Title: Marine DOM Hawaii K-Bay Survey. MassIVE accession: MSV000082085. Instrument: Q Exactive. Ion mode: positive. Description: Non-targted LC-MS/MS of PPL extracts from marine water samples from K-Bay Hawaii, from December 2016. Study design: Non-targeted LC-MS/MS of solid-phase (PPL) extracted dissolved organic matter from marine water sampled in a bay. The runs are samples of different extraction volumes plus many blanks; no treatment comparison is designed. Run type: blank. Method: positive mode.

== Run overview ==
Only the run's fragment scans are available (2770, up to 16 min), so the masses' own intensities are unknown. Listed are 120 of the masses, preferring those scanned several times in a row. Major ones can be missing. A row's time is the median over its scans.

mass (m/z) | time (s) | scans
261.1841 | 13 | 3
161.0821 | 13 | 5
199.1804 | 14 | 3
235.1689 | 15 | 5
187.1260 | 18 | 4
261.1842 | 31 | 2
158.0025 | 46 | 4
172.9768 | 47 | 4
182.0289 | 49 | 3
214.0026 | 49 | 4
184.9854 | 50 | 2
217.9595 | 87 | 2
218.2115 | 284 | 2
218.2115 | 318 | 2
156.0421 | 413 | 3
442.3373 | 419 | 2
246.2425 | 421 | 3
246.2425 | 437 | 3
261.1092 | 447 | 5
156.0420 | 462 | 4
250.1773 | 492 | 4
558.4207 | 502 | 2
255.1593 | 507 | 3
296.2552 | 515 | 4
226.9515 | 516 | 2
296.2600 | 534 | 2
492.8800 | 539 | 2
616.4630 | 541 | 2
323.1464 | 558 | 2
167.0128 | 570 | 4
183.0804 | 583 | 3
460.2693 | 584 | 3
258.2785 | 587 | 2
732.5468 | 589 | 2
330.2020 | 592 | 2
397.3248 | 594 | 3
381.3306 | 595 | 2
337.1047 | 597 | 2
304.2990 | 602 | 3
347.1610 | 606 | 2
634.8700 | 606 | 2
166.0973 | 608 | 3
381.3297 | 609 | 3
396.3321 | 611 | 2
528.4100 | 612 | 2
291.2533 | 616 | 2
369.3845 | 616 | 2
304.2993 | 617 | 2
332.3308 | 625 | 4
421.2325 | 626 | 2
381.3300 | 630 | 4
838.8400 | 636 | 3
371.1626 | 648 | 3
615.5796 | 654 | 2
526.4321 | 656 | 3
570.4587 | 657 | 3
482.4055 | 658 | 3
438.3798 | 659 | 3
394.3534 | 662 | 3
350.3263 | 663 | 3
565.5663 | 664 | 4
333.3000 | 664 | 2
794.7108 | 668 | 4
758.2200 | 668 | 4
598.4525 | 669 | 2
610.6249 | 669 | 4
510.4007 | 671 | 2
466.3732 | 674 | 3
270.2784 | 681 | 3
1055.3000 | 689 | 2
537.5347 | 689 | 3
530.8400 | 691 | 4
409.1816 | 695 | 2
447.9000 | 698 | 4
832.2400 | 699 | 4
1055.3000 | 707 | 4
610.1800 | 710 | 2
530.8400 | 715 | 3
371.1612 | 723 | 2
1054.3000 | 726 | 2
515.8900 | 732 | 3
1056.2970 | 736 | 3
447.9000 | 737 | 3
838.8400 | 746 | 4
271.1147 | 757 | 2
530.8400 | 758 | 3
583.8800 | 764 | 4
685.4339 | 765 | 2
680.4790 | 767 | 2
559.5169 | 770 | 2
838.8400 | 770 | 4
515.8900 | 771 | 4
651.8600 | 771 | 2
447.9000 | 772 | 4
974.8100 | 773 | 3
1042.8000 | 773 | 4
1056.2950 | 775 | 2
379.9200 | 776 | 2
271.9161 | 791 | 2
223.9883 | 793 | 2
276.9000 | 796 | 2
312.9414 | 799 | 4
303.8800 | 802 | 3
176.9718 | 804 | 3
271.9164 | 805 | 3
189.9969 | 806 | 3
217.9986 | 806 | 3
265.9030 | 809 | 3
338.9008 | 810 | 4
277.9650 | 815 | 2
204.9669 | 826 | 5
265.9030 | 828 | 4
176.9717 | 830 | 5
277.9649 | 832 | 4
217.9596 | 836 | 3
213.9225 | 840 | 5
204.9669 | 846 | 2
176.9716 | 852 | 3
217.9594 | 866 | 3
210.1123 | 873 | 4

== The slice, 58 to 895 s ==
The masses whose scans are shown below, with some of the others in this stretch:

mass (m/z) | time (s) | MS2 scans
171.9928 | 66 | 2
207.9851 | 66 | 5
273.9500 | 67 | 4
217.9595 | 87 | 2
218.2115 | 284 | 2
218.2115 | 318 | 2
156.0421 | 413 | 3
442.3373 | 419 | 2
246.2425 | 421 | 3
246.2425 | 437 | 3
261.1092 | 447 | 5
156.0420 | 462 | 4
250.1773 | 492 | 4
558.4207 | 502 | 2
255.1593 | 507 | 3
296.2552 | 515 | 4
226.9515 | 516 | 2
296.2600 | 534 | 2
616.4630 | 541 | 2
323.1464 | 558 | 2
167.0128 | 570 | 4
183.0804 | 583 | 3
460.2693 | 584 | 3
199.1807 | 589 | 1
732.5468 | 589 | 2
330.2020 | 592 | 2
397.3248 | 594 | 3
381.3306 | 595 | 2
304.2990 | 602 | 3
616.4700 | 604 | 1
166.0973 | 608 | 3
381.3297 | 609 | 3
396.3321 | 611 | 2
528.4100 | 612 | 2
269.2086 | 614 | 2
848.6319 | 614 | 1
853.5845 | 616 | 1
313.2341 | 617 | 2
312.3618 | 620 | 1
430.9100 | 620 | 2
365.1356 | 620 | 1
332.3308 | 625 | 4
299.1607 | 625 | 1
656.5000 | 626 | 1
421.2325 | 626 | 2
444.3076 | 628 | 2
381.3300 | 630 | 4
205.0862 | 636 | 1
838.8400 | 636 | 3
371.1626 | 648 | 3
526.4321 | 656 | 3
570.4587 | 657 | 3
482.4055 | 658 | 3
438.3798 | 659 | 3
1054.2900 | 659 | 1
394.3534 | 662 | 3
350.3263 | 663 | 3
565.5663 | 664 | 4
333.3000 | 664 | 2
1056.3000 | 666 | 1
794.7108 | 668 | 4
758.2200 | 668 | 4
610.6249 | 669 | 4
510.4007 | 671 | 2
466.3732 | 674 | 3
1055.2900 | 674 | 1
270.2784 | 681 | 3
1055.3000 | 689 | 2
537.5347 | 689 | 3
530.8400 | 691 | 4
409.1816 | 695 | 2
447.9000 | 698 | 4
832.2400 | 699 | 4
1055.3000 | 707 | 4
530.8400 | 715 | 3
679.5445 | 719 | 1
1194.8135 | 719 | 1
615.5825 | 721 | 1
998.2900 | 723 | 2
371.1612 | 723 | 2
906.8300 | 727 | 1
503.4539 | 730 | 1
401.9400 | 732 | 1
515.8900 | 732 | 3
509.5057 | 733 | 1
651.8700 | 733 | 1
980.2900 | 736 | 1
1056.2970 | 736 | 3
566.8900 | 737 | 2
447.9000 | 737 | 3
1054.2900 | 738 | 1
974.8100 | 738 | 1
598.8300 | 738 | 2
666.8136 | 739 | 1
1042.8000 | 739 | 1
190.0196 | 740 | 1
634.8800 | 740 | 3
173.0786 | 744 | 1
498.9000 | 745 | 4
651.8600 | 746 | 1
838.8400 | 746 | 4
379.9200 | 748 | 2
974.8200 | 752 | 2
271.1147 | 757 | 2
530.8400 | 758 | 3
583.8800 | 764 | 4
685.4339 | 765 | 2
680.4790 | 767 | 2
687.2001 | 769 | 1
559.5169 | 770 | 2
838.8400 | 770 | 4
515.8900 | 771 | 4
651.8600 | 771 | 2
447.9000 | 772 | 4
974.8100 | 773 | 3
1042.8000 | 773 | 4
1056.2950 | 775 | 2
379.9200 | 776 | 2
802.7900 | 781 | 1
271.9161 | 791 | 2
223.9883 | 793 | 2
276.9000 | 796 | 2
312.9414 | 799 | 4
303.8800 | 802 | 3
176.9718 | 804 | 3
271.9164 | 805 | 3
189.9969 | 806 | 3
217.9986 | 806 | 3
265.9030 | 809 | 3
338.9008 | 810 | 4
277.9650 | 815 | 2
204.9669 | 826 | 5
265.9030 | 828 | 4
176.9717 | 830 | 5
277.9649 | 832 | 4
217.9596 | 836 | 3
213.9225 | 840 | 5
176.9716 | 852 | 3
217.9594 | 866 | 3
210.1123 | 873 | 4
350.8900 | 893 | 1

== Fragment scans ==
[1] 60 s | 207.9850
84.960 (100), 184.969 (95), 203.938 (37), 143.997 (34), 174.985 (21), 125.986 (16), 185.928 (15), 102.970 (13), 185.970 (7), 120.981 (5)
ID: Likely inorganic or metal-containing ion.

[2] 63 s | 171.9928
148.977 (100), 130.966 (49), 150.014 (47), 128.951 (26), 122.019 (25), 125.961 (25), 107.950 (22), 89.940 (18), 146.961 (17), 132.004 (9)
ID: Likely inorganic or metal-containing ion. This scan alone may not settle the call.

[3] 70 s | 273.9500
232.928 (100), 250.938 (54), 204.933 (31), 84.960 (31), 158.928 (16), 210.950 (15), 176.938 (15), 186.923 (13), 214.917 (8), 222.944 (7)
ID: Likely inorganic or metal-containing ion.

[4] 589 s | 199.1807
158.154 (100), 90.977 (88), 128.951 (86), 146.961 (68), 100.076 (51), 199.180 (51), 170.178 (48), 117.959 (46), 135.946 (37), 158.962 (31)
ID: Best ion formula, uncertain: C11H23N2O+. Another ion of the same compound would help confirm this. Much of the strong signal is not assigned to this ion.

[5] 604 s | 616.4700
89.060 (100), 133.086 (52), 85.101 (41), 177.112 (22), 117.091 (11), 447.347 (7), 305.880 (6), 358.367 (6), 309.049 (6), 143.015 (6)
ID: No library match. No formula scored well.

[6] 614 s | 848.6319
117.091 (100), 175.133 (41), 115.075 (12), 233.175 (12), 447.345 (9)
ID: Likely CC(O)COC(C)COC(C)COC(C)COC(C)COC(C)COC(C)COC(C)COC(C)COC(C)COC(C)COC(C)COC(C)COC(C)CO (C42H86O15, [M+NH4]+). Likely class: Organooxygen compounds.
Ranked candidates for C42H86O15 [M+NH4]+:
- 0.77 CC(O)COC(C)COC(C)COC(C)COC(C)COC(C)COC(C)COC(C)COC(C)COC(C)COC(C)COC(C)COC(C)COC(C)CO
- 0.23 none of these
Peak formulas, by exact mass:
- 115.075 C6H11O2+
- 117.091 C6H13O2+
- 175.133 C9H19O3+
- 233.175 C12H25O4+
- 447.345 C28H47O4+

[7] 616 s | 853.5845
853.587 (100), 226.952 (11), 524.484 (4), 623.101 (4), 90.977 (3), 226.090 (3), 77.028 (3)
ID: Elutes with scan 6, and the two masses fit one molecule, C42H86O15, as [M+NH4]+ there and [M+Na]+ here. The ion is then C42H86NaO15+.

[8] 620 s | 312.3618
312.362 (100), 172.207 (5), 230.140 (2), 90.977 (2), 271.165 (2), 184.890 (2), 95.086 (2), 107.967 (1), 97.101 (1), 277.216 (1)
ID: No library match. No formula scored well.

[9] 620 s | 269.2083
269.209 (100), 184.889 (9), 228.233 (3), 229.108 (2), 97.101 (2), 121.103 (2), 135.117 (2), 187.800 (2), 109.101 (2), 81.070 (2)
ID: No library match. No formula scored well.

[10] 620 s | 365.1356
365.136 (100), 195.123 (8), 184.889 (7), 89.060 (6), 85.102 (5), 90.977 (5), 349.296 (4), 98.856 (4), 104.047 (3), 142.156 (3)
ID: Best ion formula, uncertain: C20H22NaO5+. Another ion of the same compound would help confirm this.

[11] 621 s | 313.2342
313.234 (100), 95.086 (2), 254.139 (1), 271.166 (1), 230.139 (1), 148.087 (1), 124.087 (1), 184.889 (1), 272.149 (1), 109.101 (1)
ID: Ion formula C16H34NaO4+; adduct and structure open. Another ion of the same compound would help confirm this.

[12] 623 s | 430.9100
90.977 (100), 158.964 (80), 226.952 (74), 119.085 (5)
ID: Likely salt cluster ion.

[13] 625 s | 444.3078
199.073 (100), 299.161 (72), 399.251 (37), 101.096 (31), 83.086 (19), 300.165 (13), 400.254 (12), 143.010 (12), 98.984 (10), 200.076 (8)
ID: Likely formula C20H43O7P ([M+NH4]+, ion C20H47NO7P+).
Ranked candidates for C20H43O7P [M+NH4]+:
- 0.10 CCCCCCOCCOP(=O)(OCCOCCCC)OCCOCCCC (in silico)
- 0.90 none of these
Peak formulas, by exact mass:
- 83.086 C6H11+
- 98.984 H4O4P+
- 101.096 C6H13O+
- 143.010 C2H8O5P+
- 199.073 C6H16O5P+
- 299.161 C12H28O6P+ (C8H19NO lost)
- 399.251 C18H40O7P+ (C2H7N lost)

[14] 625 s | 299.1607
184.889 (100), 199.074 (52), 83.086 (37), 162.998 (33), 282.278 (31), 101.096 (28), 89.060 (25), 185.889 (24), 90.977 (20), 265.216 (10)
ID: Best ion formula, uncertain: C12H28O6P+. May be an in-source fragment. Much of the strong signal is not assigned to this ion.

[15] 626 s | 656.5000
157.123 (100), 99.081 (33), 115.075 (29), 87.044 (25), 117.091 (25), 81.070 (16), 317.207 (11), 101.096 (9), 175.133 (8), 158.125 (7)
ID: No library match. Candidate ion formulas, none certain: C39H66N3O5+ 0.09.

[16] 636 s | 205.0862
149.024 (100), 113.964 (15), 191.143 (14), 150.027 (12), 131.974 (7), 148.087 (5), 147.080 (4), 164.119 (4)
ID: Best ion formula, uncertain: C12H13O3+.
Peak formulas, by exact mass:
- 147.080 C10H11O+ (C2H2O2 lost)
- 149.024 C8H5O3+ (C4H8 lost)

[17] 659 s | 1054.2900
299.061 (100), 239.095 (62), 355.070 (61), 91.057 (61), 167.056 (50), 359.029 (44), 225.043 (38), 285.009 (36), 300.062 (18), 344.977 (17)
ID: Likely siloxane background ion.

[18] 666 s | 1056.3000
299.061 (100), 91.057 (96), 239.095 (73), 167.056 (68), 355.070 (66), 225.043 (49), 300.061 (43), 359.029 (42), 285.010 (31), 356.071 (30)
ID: Likely siloxane background ion.

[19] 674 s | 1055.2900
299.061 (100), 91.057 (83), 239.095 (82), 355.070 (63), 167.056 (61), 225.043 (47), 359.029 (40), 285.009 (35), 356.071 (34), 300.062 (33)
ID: Likely siloxane background ion.

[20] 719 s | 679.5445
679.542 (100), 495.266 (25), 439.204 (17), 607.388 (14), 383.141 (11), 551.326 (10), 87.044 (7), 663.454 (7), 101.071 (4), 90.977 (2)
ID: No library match. No formula scored well.

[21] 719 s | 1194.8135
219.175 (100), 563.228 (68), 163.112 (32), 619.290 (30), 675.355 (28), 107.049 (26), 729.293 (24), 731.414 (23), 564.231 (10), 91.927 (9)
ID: Likely Antioxidant 1010, CC(C)(C)c1cc(CCC(=O)OCC(COC(=O)CCc2cc(C(C)(C)C)c(O)c(C(C)(C)C)c2)(COC(=O)CCc2cc(C(C)(C)C)c(O)c(C(C)(C)C)c2)COC(=O)CCc2cc(C(C)(C)C)c(O)c(C(C)(C)C)c2)cc(C(C)(C)C)c1O (C73H108O12, [M+NH4]+).
Ranked candidates for C73H108O12 [M+NH4]+:
- 0.82 Antioxidant 1010, CC(C)(C)c1cc(CCC(=O)OCC(COC(=O)CCc2cc(C(C)(C)C)c(O)c(C(C)(C)C)c2)(COC(=O)CCc2cc(C(C)(C)C)c(O)c(C(C)(C)C)c2)COC(=O)CCc2cc(C(C)(C)C)c(O)c(C(C)(C)C)c2)cc(C(C)(C)C)c1O
- 0.18 none of these
Peak formulas, by exact mass:
- 107.049 C7H7O+ hydroxybenzyl
- 163.112 C11H15O+
- 219.175 C15H23O+ from *Cc1cc(C(C)(C)C)c(O)c(C(C)(C)C)c1
- 675.355 C40H51O9+
- 729.293 C41H45O12+
- 731.414 C44H59O9+

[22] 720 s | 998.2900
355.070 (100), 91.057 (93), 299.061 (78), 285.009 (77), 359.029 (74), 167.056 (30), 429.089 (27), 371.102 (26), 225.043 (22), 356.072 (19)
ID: Likely siloxane background ion.

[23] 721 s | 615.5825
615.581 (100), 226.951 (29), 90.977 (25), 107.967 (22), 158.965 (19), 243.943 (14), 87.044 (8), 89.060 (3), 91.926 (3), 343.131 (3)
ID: Likely inorganic or metal-containing ion.

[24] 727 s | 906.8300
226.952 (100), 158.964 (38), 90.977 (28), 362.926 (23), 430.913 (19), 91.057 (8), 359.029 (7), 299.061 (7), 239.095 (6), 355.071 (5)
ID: Likely salt cluster ion. This scan alone may not settle the call.

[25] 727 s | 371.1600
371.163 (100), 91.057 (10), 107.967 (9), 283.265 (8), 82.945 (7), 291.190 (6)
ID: Likely siloxane background ion. This scan alone may not settle the call.

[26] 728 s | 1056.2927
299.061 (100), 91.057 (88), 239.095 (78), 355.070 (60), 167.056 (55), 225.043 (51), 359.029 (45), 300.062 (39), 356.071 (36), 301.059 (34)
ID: Likely siloxane background ion.

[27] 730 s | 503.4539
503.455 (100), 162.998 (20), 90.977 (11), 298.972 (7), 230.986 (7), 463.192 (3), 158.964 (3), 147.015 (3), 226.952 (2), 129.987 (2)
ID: Ion formula C30H60N2NaO2+; adduct and structure open. Another ion of the same compound would help confirm this.

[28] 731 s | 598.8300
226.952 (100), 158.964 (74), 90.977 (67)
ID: Likely inorganic or metal-containing ion.

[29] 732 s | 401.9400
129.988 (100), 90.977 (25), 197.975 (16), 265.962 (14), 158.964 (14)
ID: Likely inorganic or metal-containing ion.

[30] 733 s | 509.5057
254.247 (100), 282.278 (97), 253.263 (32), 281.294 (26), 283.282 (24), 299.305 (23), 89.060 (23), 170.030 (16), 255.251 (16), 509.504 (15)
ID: Likely N-[2-(tetradecanoylamino)ethyl]hexadecanamide, CCCCCCCCCCCCCCCC(=O)NCCNC(=O)CCCCCCCCCCCCC or a close isomer (C32H64N2O2, [M+H]+).
Peak formulas, by exact mass:
- 253.263 C16H33N2+
- 254.247 C16H32NO+
- 281.294 C18H37N2+
- 282.278 C18H36NO+
- 299.305 C18H39N2O+
- 509.504 C32H65N2O2+ (precursor)

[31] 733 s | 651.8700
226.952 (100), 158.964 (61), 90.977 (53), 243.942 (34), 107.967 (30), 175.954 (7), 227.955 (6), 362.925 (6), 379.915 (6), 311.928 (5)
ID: Likely inorganic or metal-containing ion.

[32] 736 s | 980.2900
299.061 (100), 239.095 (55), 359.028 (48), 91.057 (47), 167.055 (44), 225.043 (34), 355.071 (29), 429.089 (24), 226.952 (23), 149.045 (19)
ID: Likely siloxane background ion.

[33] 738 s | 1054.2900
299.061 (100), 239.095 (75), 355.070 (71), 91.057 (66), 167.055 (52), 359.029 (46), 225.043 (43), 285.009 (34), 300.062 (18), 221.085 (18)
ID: Likely siloxane background ion.

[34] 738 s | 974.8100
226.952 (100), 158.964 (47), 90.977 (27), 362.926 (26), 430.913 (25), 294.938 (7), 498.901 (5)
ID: Likely salt cluster ion.

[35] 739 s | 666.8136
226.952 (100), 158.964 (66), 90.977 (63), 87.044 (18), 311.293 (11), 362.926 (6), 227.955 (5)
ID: Likely inorganic or metal-containing ion.

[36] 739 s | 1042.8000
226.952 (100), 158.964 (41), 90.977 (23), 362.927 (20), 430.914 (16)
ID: Likely salt cluster ion.

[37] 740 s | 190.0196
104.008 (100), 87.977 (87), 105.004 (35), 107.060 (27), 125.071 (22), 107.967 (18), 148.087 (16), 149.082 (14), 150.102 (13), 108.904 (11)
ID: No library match. No formula scored well.

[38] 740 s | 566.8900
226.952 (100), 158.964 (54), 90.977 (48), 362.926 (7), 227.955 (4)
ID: Likely salt cluster ion.

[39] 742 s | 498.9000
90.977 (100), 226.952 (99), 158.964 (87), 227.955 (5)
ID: Likely salt cluster ion.

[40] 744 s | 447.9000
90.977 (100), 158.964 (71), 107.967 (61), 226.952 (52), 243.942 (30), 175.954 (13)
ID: Likely inorganic or metal-containing ion.

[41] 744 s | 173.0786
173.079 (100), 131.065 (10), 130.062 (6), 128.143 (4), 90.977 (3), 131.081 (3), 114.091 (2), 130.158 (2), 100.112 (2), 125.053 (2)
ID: Best ion formula, uncertain: C6H14NaO4+. The call may need more than this one scan.

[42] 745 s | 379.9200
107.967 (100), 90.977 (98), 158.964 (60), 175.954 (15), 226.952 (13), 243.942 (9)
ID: Likely inorganic or metal-containing ion.

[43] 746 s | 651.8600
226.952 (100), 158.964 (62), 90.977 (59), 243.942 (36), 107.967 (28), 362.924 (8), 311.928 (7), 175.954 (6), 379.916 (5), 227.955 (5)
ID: Likely inorganic or metal-containing ion.

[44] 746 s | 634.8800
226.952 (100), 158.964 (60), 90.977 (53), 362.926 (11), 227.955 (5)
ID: Likely salt cluster ion.

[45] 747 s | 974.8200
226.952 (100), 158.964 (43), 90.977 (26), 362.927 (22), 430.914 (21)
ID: Likely salt cluster ion.

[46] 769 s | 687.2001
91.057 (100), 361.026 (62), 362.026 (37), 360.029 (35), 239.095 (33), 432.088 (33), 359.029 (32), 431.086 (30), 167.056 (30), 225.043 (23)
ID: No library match. No formula scored well.

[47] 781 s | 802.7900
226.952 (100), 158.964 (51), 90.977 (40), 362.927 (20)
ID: Reads as salt cluster ion (C9H13O20Cl2Na11K+).

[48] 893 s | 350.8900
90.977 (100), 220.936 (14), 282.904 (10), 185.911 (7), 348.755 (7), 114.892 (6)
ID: Likely inorganic or metal-containing ion.

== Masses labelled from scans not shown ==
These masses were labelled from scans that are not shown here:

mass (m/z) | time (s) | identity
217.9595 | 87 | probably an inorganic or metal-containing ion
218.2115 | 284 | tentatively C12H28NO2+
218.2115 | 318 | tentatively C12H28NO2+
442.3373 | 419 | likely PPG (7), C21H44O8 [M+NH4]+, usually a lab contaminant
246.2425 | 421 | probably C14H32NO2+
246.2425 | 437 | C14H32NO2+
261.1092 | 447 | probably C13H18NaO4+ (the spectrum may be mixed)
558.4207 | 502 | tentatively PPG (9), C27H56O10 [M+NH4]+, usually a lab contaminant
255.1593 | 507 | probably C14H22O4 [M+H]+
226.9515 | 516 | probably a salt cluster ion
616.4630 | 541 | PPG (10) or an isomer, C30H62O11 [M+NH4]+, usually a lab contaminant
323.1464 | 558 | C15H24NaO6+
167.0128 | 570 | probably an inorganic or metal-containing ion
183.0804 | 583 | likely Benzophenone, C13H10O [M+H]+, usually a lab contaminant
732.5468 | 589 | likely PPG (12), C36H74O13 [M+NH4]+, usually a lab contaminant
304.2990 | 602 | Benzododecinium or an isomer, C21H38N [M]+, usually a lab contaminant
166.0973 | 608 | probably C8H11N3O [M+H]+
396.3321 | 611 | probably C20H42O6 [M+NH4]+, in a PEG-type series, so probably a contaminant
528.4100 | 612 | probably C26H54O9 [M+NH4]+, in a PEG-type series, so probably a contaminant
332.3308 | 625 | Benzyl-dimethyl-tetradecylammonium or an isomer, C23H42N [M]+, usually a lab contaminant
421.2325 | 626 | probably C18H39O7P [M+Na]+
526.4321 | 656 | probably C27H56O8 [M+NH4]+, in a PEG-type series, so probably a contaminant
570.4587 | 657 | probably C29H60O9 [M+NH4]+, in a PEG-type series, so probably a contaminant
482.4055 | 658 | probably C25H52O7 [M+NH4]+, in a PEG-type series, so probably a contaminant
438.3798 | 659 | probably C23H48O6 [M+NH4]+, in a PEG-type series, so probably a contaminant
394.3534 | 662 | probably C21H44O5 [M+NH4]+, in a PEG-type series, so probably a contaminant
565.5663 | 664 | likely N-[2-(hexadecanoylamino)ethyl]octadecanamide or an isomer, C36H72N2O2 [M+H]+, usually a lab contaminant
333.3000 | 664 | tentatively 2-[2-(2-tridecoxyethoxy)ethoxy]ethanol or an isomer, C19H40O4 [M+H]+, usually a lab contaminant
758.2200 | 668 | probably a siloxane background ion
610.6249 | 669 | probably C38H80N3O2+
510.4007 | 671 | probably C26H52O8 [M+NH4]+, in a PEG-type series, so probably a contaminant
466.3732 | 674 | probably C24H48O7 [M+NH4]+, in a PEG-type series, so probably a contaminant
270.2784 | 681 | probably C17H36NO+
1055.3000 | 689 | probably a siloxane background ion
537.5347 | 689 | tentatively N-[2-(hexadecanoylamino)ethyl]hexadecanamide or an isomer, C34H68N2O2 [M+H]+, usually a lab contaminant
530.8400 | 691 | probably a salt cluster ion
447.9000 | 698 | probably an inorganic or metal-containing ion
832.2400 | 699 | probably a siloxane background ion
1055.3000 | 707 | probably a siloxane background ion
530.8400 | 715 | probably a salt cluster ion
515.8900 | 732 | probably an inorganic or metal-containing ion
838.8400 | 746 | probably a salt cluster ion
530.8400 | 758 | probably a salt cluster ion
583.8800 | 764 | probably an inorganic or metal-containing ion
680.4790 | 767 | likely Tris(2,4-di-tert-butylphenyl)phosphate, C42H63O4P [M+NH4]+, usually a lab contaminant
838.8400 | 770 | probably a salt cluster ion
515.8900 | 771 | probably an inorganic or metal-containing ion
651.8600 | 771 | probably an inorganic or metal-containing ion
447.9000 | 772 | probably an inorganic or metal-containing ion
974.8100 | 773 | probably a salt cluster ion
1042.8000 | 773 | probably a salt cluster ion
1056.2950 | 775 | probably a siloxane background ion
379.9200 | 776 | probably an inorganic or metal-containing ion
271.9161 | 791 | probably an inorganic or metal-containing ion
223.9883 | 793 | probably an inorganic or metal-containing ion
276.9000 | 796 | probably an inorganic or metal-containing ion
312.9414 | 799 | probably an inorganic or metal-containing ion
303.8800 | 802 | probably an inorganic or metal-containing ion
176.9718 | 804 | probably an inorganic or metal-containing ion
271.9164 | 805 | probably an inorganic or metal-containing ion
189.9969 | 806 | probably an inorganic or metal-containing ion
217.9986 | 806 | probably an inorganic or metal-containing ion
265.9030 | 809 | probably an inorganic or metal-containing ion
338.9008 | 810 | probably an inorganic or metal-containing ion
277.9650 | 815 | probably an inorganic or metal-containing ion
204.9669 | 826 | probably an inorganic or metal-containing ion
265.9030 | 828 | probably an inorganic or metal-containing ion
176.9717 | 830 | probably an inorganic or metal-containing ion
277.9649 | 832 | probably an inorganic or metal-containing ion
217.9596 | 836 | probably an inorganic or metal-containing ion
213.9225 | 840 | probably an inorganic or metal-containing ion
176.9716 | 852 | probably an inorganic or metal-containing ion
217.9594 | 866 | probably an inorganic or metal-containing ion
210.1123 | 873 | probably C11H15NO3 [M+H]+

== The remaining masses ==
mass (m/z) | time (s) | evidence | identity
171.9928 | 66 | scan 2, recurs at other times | probably an inorganic or metal-containing ion (perhaps background, or a peak's tail)
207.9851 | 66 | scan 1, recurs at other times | probably an inorganic or metal-containing ion (perhaps background, or a peak's tail)
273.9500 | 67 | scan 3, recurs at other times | probably an inorganic or metal-containing ion (perhaps background, or a peak's tail)
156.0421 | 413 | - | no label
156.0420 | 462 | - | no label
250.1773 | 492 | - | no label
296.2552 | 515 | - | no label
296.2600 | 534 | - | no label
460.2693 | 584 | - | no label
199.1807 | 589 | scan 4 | tentatively C11H23N2O+ (the spectrum may be mixed)
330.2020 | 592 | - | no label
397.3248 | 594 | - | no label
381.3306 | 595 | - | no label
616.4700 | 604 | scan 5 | no label
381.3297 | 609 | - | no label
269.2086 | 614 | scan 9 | no label
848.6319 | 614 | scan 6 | likely CC(O)COC(C)COC(C)COC(C)COC(C)COC(C)COC(C)COC(C)COC(C)COC(C)COC(C)COC(C)COC(C)COC(C)CO, C42H86O15 [M+NH4]+, usually a lab contaminant
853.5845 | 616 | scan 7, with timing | probably [M+Na]+ of the molecule that gives 848.6319 (C42H86O15), usually a lab contaminant
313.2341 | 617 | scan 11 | probably C16H34NaO4+
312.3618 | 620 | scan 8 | no label
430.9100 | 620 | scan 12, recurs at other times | probably a salt cluster ion (perhaps background, or a peak's tail)
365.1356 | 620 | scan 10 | tentatively C20H22NaO5+
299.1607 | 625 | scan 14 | tentatively C12H28O6P+ (the spectrum may be mixed)
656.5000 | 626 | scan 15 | no label
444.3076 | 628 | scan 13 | probably C20H43O7P [M+NH4]+
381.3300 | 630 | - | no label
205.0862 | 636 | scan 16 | tentatively C12H13O3+
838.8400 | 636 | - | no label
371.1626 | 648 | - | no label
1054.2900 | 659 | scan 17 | probably a siloxane background ion
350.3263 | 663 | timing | probably [M+NH4]+ of the molecule that gives 333.3000 (tentatively 2-[2-(2-tridecoxyethoxy)ethoxy]ethanol or an isomer), usually a lab contaminant
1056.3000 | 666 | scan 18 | probably a siloxane background ion
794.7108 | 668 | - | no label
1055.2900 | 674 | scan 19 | probably a siloxane background ion
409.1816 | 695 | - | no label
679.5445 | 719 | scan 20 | no label
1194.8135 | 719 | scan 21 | likely Antioxidant 1010, C73H108O12 [M+NH4]+, usually a lab contaminant
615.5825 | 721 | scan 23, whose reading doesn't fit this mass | no label
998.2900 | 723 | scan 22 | probably a siloxane background ion
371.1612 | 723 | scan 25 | probably a siloxane background ion
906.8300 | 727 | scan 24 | probably a salt cluster ion
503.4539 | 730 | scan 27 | probably C30H60N2NaO2+
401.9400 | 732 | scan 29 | probably an inorganic or metal-containing ion
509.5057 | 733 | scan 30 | likely N-[2-(tetradecanoylamino)ethyl]hexadecanamide or an isomer, C32H64N2O2 [M+H]+, usually a lab contaminant
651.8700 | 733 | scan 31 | probably an inorganic or metal-containing ion
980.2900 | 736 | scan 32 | probably a siloxane background ion
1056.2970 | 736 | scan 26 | probably a siloxane background ion
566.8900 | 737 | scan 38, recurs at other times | probably a salt cluster ion (perhaps background, or a peak's tail)
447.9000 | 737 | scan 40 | probably an inorganic or metal-containing ion
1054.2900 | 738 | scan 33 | probably a siloxane background ion
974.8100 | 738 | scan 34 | probably a salt cluster ion
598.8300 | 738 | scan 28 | probably an inorganic or metal-containing ion
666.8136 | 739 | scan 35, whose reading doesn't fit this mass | no label
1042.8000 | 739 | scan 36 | probably a salt cluster ion
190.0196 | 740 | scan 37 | no label
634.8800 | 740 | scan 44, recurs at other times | probably a salt cluster ion (perhaps background, or a peak's tail)
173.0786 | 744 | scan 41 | tentatively C6H14NaO4+
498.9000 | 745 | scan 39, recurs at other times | probably a salt cluster ion (perhaps background, or a peak's tail)
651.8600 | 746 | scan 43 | probably an inorganic or metal-containing ion
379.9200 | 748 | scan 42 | probably an inorganic or metal-containing ion
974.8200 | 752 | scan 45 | probably a salt cluster ion
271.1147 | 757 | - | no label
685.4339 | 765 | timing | probably [M+Na]+ of the molecule that gives 680.4790 (likely Tris(2,4-di-tert-butylphenyl)phosphate), usually a lab contaminant
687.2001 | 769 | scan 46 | no label
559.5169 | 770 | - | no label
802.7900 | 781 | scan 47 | probably a salt cluster ion
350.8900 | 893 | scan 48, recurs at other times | probably an inorganic or metal-containing ion (perhaps background, or a peak's tail)

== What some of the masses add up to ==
- At 614 s, 2 masses probably come from one molecule, likely CC(O)COC(C)COC(C)COC(C)COC(C)COC(C)COC(C)COC(C)COC(C)COC(C)COC(C)COC(C)COC(C)COC(C)CO (C42H86O15), usually a lab contaminant: 848.6319 [M+NH4]+ and 853.5845 [M+Na]+.
- At 664 s, 2 masses probably come from one molecule, tentatively 2-[2-(2-tridecoxyethoxy)ethoxy]ethanol or an isomer (C19H40O4), usually a lab contaminant: 333.3000 [M+H]+ and 350.3263 [M+NH4]+.
- At 767 s, 2 masses probably come from one molecule, likely Tris(2,4-di-tert-butylphenyl)phosphate (C42H63O4P), usually a lab contaminant: 680.4790 [M+NH4]+ and 685.4339 [M+Na]+.